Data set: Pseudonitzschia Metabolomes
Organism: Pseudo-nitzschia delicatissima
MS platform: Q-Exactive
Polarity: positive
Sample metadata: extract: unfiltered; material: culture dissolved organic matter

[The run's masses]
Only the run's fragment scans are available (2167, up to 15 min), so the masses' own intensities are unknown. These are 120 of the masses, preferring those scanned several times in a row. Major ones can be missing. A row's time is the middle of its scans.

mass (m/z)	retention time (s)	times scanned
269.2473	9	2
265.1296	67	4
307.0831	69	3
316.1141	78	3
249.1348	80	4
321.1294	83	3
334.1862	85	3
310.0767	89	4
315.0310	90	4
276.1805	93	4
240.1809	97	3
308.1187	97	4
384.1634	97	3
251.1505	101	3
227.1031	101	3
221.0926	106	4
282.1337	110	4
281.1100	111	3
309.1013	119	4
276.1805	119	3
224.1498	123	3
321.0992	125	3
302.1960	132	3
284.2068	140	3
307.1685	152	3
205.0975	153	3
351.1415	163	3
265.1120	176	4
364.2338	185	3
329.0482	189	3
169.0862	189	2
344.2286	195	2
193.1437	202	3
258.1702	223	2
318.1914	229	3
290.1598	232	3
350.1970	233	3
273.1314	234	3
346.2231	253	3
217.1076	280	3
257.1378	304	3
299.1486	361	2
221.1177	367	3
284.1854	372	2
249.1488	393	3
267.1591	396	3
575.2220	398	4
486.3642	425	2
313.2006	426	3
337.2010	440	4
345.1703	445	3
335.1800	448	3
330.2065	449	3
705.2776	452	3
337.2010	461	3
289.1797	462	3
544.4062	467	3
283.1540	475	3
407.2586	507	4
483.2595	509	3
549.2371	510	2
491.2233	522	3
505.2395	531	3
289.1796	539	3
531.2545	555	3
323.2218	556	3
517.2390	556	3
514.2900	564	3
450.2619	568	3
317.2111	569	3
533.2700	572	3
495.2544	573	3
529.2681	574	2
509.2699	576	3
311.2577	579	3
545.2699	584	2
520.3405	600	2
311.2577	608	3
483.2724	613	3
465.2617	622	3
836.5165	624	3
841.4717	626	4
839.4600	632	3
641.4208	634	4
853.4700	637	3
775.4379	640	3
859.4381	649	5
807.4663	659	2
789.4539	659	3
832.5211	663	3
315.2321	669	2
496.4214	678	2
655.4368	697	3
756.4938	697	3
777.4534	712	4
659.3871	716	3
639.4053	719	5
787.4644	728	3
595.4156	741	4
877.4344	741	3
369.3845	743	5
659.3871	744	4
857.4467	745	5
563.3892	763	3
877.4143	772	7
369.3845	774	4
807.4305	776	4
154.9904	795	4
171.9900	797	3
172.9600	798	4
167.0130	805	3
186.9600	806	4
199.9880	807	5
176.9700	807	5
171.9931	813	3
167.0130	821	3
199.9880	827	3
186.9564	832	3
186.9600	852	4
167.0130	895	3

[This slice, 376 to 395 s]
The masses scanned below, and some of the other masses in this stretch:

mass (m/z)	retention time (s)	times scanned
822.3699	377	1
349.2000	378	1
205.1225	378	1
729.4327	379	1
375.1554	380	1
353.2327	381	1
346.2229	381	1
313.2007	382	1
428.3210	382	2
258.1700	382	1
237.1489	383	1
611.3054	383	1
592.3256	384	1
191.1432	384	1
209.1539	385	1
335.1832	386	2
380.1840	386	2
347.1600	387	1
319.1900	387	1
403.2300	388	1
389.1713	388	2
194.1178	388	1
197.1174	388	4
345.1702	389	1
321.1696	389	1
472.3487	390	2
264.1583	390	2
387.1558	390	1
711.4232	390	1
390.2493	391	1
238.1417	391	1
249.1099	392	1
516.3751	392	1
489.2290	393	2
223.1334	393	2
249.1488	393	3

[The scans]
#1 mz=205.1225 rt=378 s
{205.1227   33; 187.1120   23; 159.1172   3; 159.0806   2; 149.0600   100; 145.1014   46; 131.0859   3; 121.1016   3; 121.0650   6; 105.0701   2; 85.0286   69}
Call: Assigned product ions: 187.1120 C13H15O+, 149.0600 C9H9O2+, 145.1014 C11H13+, 85.0286 C4H5O2+. Composition C13H17O2+; not identified further.

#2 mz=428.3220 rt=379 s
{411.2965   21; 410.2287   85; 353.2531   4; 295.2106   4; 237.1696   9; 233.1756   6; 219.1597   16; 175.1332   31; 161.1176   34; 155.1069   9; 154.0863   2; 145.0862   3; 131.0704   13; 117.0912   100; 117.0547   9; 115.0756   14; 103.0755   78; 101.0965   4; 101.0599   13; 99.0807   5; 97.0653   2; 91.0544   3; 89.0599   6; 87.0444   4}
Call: Fragment formulas: 411.2965 C20H43O8+, 219.1597 C11H23O4+, 175.1332 C9H19O3+, 161.1176 C8H17O3+, 117.0912 C6H13O2+, 103.0755 C5H11O2+. Ion C20H46NO8+, likely [M+NH4]+ of C20H42O8; structure open.

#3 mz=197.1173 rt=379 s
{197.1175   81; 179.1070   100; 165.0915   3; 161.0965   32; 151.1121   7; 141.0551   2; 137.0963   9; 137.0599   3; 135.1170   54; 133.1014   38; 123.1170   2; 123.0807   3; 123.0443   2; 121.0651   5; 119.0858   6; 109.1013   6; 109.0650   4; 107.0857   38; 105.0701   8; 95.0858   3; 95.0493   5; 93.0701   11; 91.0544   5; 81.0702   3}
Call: The precursor loses H2O (water) to 179.1070, H4O2 (two waters) to 161.0965. [M+H]+ of Loliolide (C11H16O3); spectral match. CC1(C)CC(O)CC2(C)OC(=O)C=C12. Belongs to Organoheterocyclic compounds > Benzofurans.

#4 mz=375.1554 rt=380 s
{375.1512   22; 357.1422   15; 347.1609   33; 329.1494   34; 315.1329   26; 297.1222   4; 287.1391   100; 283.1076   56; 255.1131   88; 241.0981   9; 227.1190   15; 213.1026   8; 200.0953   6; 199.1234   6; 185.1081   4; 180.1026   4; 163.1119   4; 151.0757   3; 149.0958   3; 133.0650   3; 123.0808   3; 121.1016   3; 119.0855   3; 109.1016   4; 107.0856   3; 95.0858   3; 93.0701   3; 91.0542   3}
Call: Assigned product ions: 347.1609 C18H23N2O5+, 329.1494 C18H21N2O4+, 287.1391 C16H19N2O3+, 283.1076 C16H15N2O3+, 255.1131 C15H15N2O2+, 227.1190 C14H15N2O+. Ion C19H23N2O6+, likely [M+H]+ of C19H22N2O6; structure open.
Structure candidates for C19H22N2O6 [M+H]+, most likely first:
  0.08 COC(=O)CCc1c(C=O)[nH]c(C=C2NC(=O)C(CCC(=O)O)=C2C)c1C (in silico)
  0.04 Cc1c(C=O)[nH]c(Cc2[nH]c(C=O)c(C)c2CCC(=O)O)c1CCC(=O)O
  0.03 COC(=O)CCc1c(C=C2NC(=O)C(C)=C2CCC(=O)O)[nH]c(C=O)c1C (in silico)
  0.03 COC(=O)CCC1=C(C)C(=O)NC1=Cc1[nH]c(C=O)c(C)c1CCC(=O)O (in silico)
  0.82 something else

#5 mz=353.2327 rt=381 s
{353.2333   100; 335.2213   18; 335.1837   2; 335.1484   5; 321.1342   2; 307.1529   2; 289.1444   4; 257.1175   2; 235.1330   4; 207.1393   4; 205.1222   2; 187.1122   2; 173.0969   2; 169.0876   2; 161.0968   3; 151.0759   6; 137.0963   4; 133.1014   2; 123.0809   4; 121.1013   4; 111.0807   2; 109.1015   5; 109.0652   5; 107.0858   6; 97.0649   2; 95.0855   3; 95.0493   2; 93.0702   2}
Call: Peaks explained: 335.2213 C20H31O4+, 151.0759 C9H11O2+, 107.0858 C8H11+. Composition C20H33O5+; not identified further.

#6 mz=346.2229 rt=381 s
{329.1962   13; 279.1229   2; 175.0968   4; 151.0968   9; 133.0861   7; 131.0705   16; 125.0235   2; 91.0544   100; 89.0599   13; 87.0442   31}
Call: Peaks explained: 131.0705 C6H11O3+, 91.0544 C7H7+, 87.0442 C4H7O2+. Composition C17H32NO6+; not identified further.

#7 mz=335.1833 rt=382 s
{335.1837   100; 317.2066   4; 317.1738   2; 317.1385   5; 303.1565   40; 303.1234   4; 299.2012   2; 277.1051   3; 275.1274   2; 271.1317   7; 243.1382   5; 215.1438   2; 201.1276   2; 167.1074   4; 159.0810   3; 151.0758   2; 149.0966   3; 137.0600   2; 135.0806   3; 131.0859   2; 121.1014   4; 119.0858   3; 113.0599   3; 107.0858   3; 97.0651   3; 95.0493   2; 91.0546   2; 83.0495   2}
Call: Assigned ions: 303.1565 C16H24NaO4+, 277.1051 C13H18NaO5+, 243.1382 C16H19O2+, 167.1074 C10H15O2+, 121.1014 C9H13+, 119.0858 C9H11+. Composition C17H28NaO5+; not identified further.
Structure candidates for C17H28O5 [M+Na]+, most likely first:
  0.14 COC(C)(C)CCCC(C)CC=C(C(=O)O)C(C)=CC(=O)O
  0.86 something else

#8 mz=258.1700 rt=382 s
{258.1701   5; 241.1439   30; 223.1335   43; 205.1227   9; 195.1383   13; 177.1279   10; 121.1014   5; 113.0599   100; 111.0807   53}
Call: Assigned ions: 241.1439 C13H21O4+, 223.1335 C13H19O3+, 195.1383 C12H19O2+, 177.1279 C12H17O+, 113.0599 C6H9O2+, 111.0807 C7H11O+. Composition C13H24NO4+; not identified further. Class: Lactones.

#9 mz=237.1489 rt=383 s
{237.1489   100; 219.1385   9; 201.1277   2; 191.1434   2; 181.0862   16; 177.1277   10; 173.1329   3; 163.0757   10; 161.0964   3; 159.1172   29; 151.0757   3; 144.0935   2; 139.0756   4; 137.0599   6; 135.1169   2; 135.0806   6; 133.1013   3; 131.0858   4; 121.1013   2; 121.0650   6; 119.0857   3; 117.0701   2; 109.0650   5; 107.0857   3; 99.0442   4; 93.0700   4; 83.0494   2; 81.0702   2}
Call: Ion C14H21O3+, likely [M+H]+ of C14H20O3; structure open.

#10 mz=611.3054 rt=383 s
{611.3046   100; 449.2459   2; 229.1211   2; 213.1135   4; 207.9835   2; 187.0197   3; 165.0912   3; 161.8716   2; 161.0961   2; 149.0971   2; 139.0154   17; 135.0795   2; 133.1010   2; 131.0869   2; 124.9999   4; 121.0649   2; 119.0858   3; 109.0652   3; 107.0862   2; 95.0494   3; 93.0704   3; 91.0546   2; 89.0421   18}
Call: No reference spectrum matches. No formula scored well. By mass alone: 119.0858 C9H11+, 109.0652 C7H9O+, 95.0494 C6H7O+, 93.0704 C7H9+, 91.0546 C7H7+.

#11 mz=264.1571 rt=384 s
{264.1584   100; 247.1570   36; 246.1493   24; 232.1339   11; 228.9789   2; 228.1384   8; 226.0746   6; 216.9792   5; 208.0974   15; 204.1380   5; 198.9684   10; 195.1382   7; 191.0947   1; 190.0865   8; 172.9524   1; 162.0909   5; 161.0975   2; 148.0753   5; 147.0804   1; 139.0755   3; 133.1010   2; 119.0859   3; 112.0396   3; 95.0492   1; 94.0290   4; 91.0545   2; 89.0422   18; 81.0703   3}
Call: Composition C13H23NNaO3+; not identified further. This ion alone may not settle the call.

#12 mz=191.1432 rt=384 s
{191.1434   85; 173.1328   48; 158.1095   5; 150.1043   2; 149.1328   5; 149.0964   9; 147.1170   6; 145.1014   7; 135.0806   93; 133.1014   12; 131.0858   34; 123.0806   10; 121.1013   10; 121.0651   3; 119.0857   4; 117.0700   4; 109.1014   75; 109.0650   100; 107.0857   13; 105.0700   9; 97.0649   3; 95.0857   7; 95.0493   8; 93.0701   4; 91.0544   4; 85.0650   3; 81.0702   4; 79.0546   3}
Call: Assigned product ions: 135.0806 C9H11O+, 109.1014 C8H13+, 109.0650 C7H9O+. Composition C13H19O+; not identified further.

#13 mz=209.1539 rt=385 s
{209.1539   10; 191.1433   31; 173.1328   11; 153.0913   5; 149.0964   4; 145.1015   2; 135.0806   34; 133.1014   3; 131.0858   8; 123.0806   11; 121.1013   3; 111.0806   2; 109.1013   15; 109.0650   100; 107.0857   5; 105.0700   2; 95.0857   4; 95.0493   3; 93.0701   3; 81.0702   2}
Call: Fragments: 191.1433 C13H19O+, 135.0806 C9H11O+, 109.0650 C7H9O+. Ion C13H21O2+, likely [M+H]+ of C13H20O2; structure open.

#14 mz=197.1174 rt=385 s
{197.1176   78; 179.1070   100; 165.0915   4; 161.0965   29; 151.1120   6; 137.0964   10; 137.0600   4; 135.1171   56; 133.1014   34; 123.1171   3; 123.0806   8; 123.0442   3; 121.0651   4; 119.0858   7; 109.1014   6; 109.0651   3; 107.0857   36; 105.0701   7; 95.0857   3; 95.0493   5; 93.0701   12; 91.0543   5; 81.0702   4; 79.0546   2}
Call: Losses: H2O (water) to 179.1070. Loliolide, C11H16O3, [M+H]+, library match (level 2). SMILES CC1(C)CC(O)CC2(C)OC(=O)C=C12. Compound class: Benzofurans.

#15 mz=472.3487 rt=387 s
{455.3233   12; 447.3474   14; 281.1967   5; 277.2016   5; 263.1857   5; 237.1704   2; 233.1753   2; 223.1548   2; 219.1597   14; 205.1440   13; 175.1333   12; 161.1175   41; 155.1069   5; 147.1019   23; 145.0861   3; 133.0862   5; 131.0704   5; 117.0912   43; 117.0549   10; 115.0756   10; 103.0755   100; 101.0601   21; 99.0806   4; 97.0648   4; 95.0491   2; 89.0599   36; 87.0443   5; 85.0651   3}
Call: Peaks explained: 161.1175 C8H17O3+, 147.1019 C7H15O3+, 117.0912 C6H13O2+, 103.0755 C5H11O2+, 101.0601 C5H9O2+, 89.0599 C4H9O2+. Ion C22H50NO9+, likely [M+NH4]+ of C22H46O9; structure open. Class: Organooxygen compounds.

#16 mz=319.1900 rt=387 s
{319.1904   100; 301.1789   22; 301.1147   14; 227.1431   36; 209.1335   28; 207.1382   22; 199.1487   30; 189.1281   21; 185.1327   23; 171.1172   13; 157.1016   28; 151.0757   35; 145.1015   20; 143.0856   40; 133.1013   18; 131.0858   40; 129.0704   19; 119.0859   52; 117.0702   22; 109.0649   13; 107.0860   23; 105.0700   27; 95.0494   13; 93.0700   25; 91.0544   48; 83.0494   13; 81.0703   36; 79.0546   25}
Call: Composition C19H27O4+; not identified further.

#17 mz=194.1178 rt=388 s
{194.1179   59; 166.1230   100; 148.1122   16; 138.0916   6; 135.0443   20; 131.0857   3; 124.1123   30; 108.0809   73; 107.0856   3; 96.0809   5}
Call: Peaks explained: 166.1230 C10H16NO+, 124.1123 C8H14N+, 108.0809 C7H10N+. Ion C11H16NO2+, likely [M+H]+ of C11H15NO2; structure open.

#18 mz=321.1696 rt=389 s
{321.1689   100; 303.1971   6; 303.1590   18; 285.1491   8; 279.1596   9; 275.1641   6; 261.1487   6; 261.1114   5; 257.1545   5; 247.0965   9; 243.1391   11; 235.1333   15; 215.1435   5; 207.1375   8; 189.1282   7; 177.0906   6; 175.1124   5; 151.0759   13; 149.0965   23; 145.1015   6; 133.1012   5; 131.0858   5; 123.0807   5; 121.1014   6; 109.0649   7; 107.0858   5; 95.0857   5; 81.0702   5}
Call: Assigned product ions: 303.1590 C18H23O4+, 279.1596 C16H23O4+, 243.1391 C16H19O2+, 235.1333 C14H19O3+, 151.0759 C9H11O2+, 149.0965 C10H13O+. Composition C18H25O5+; not identified further.

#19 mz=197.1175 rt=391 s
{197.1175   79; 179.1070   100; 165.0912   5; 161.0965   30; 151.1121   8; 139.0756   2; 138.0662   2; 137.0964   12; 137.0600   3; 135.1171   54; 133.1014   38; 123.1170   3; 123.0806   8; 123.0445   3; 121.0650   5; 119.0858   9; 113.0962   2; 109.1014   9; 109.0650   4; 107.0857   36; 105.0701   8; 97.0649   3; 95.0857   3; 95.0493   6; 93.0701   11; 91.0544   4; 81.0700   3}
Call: C11H16O3, seen as [M+H]+. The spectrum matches Loliolide, CC1(C)CC(O)CC2(C)OC(=O)C=C12 (MSI level 2). Belongs to Benzofurans.

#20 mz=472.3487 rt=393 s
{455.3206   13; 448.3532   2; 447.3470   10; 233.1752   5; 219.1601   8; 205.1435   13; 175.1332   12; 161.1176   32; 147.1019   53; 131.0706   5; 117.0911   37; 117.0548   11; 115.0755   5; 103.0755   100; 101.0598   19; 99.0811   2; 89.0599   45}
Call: Fragment formulas: 147.1019 C7H15O3+, 117.0911 C6H13O2+, 103.0755 C5H11O2+, 89.0599 C4H9O2+. Ion C22H50NO9+, likely [M+NH4]+ of C22H46O9; structure open. Class: Organooxygen compounds.

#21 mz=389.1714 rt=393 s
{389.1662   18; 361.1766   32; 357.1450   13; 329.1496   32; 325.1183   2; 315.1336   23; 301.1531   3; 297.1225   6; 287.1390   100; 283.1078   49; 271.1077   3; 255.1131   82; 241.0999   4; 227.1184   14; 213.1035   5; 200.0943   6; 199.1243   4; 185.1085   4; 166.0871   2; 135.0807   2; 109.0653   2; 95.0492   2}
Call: Assigned product ions: 287.1390 C16H19N2O3+, 255.1131 C15H15N2O2+. Ion C20H25N2O6+, likely [M+H]+ of C20H24N2O6; structure open.

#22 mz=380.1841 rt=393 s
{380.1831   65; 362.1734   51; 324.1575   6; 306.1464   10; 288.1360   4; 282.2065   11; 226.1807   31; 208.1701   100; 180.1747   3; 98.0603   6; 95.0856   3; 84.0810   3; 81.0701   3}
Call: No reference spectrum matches. Formula candidates: C16H31NO7P+, score 0.34; C21H27NNaO4+, score 0.22. Neutral losses: H2O to 362.1734, H3PO4 to 282.2065. By mass alone: 98.0603 C5H8NO+.

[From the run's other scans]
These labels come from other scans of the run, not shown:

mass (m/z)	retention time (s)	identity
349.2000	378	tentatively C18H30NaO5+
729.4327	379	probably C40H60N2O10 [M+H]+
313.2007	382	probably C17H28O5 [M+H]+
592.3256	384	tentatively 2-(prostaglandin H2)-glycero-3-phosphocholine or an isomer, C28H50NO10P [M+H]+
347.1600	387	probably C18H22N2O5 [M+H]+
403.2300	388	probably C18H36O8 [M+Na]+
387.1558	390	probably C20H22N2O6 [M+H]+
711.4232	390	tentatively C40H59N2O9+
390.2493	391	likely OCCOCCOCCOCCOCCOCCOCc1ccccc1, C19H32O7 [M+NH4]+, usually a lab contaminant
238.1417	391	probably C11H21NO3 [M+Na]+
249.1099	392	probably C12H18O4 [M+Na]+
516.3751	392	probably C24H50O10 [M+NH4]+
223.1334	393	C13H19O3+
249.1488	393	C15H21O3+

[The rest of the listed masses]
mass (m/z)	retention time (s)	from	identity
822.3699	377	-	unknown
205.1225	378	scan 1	C13H17O2+
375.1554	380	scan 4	probably C19H22N2O6 [M+H]+
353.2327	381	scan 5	C20H33O5+
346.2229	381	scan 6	C17H32NO6+
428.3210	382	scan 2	probably C20H42O8 [M+NH4]+
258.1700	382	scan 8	C13H24NO4+
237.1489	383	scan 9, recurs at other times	probably C14H20O3 [M+H]+ (perhaps background, or a peak's tail)
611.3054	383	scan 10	unknown
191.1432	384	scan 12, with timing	probably [M+H-H2O]+ of the molecule that gives 209.1539 (C13H20O2)
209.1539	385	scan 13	probably C13H20O2 [M+H]+
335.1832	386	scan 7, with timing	probably [M+Na]+ of the molecule that gives 313.2007 (C17H28O5)
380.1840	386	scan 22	unknown
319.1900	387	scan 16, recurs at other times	C19H27O4+ (perhaps background, or a peak's tail)
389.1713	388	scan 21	probably C20H24N2O6 [M+H]+
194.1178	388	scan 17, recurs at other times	probably C11H15NO2 [M+H]+ (perhaps background, or a peak's tail)
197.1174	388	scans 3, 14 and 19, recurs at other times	putatively Loliolide, C11H16O3 [M+H]+ (perhaps background, or a peak's tail)
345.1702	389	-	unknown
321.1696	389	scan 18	C18H25O5+
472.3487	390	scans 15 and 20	probably C22H46O9 [M+NH4]+
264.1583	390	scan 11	probably C13H23NNaO3+
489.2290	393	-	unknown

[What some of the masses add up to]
- At 382 s, 2 masses probably come from one molecule, C17H28O5: 313.2007 [M+H]+ and 335.1832 [M+Na]+.
- At 385 s, 2 masses probably come from one molecule, C13H20O2: 209.1539 [M+H]+ and 191.1432 [M+H-H2O]+.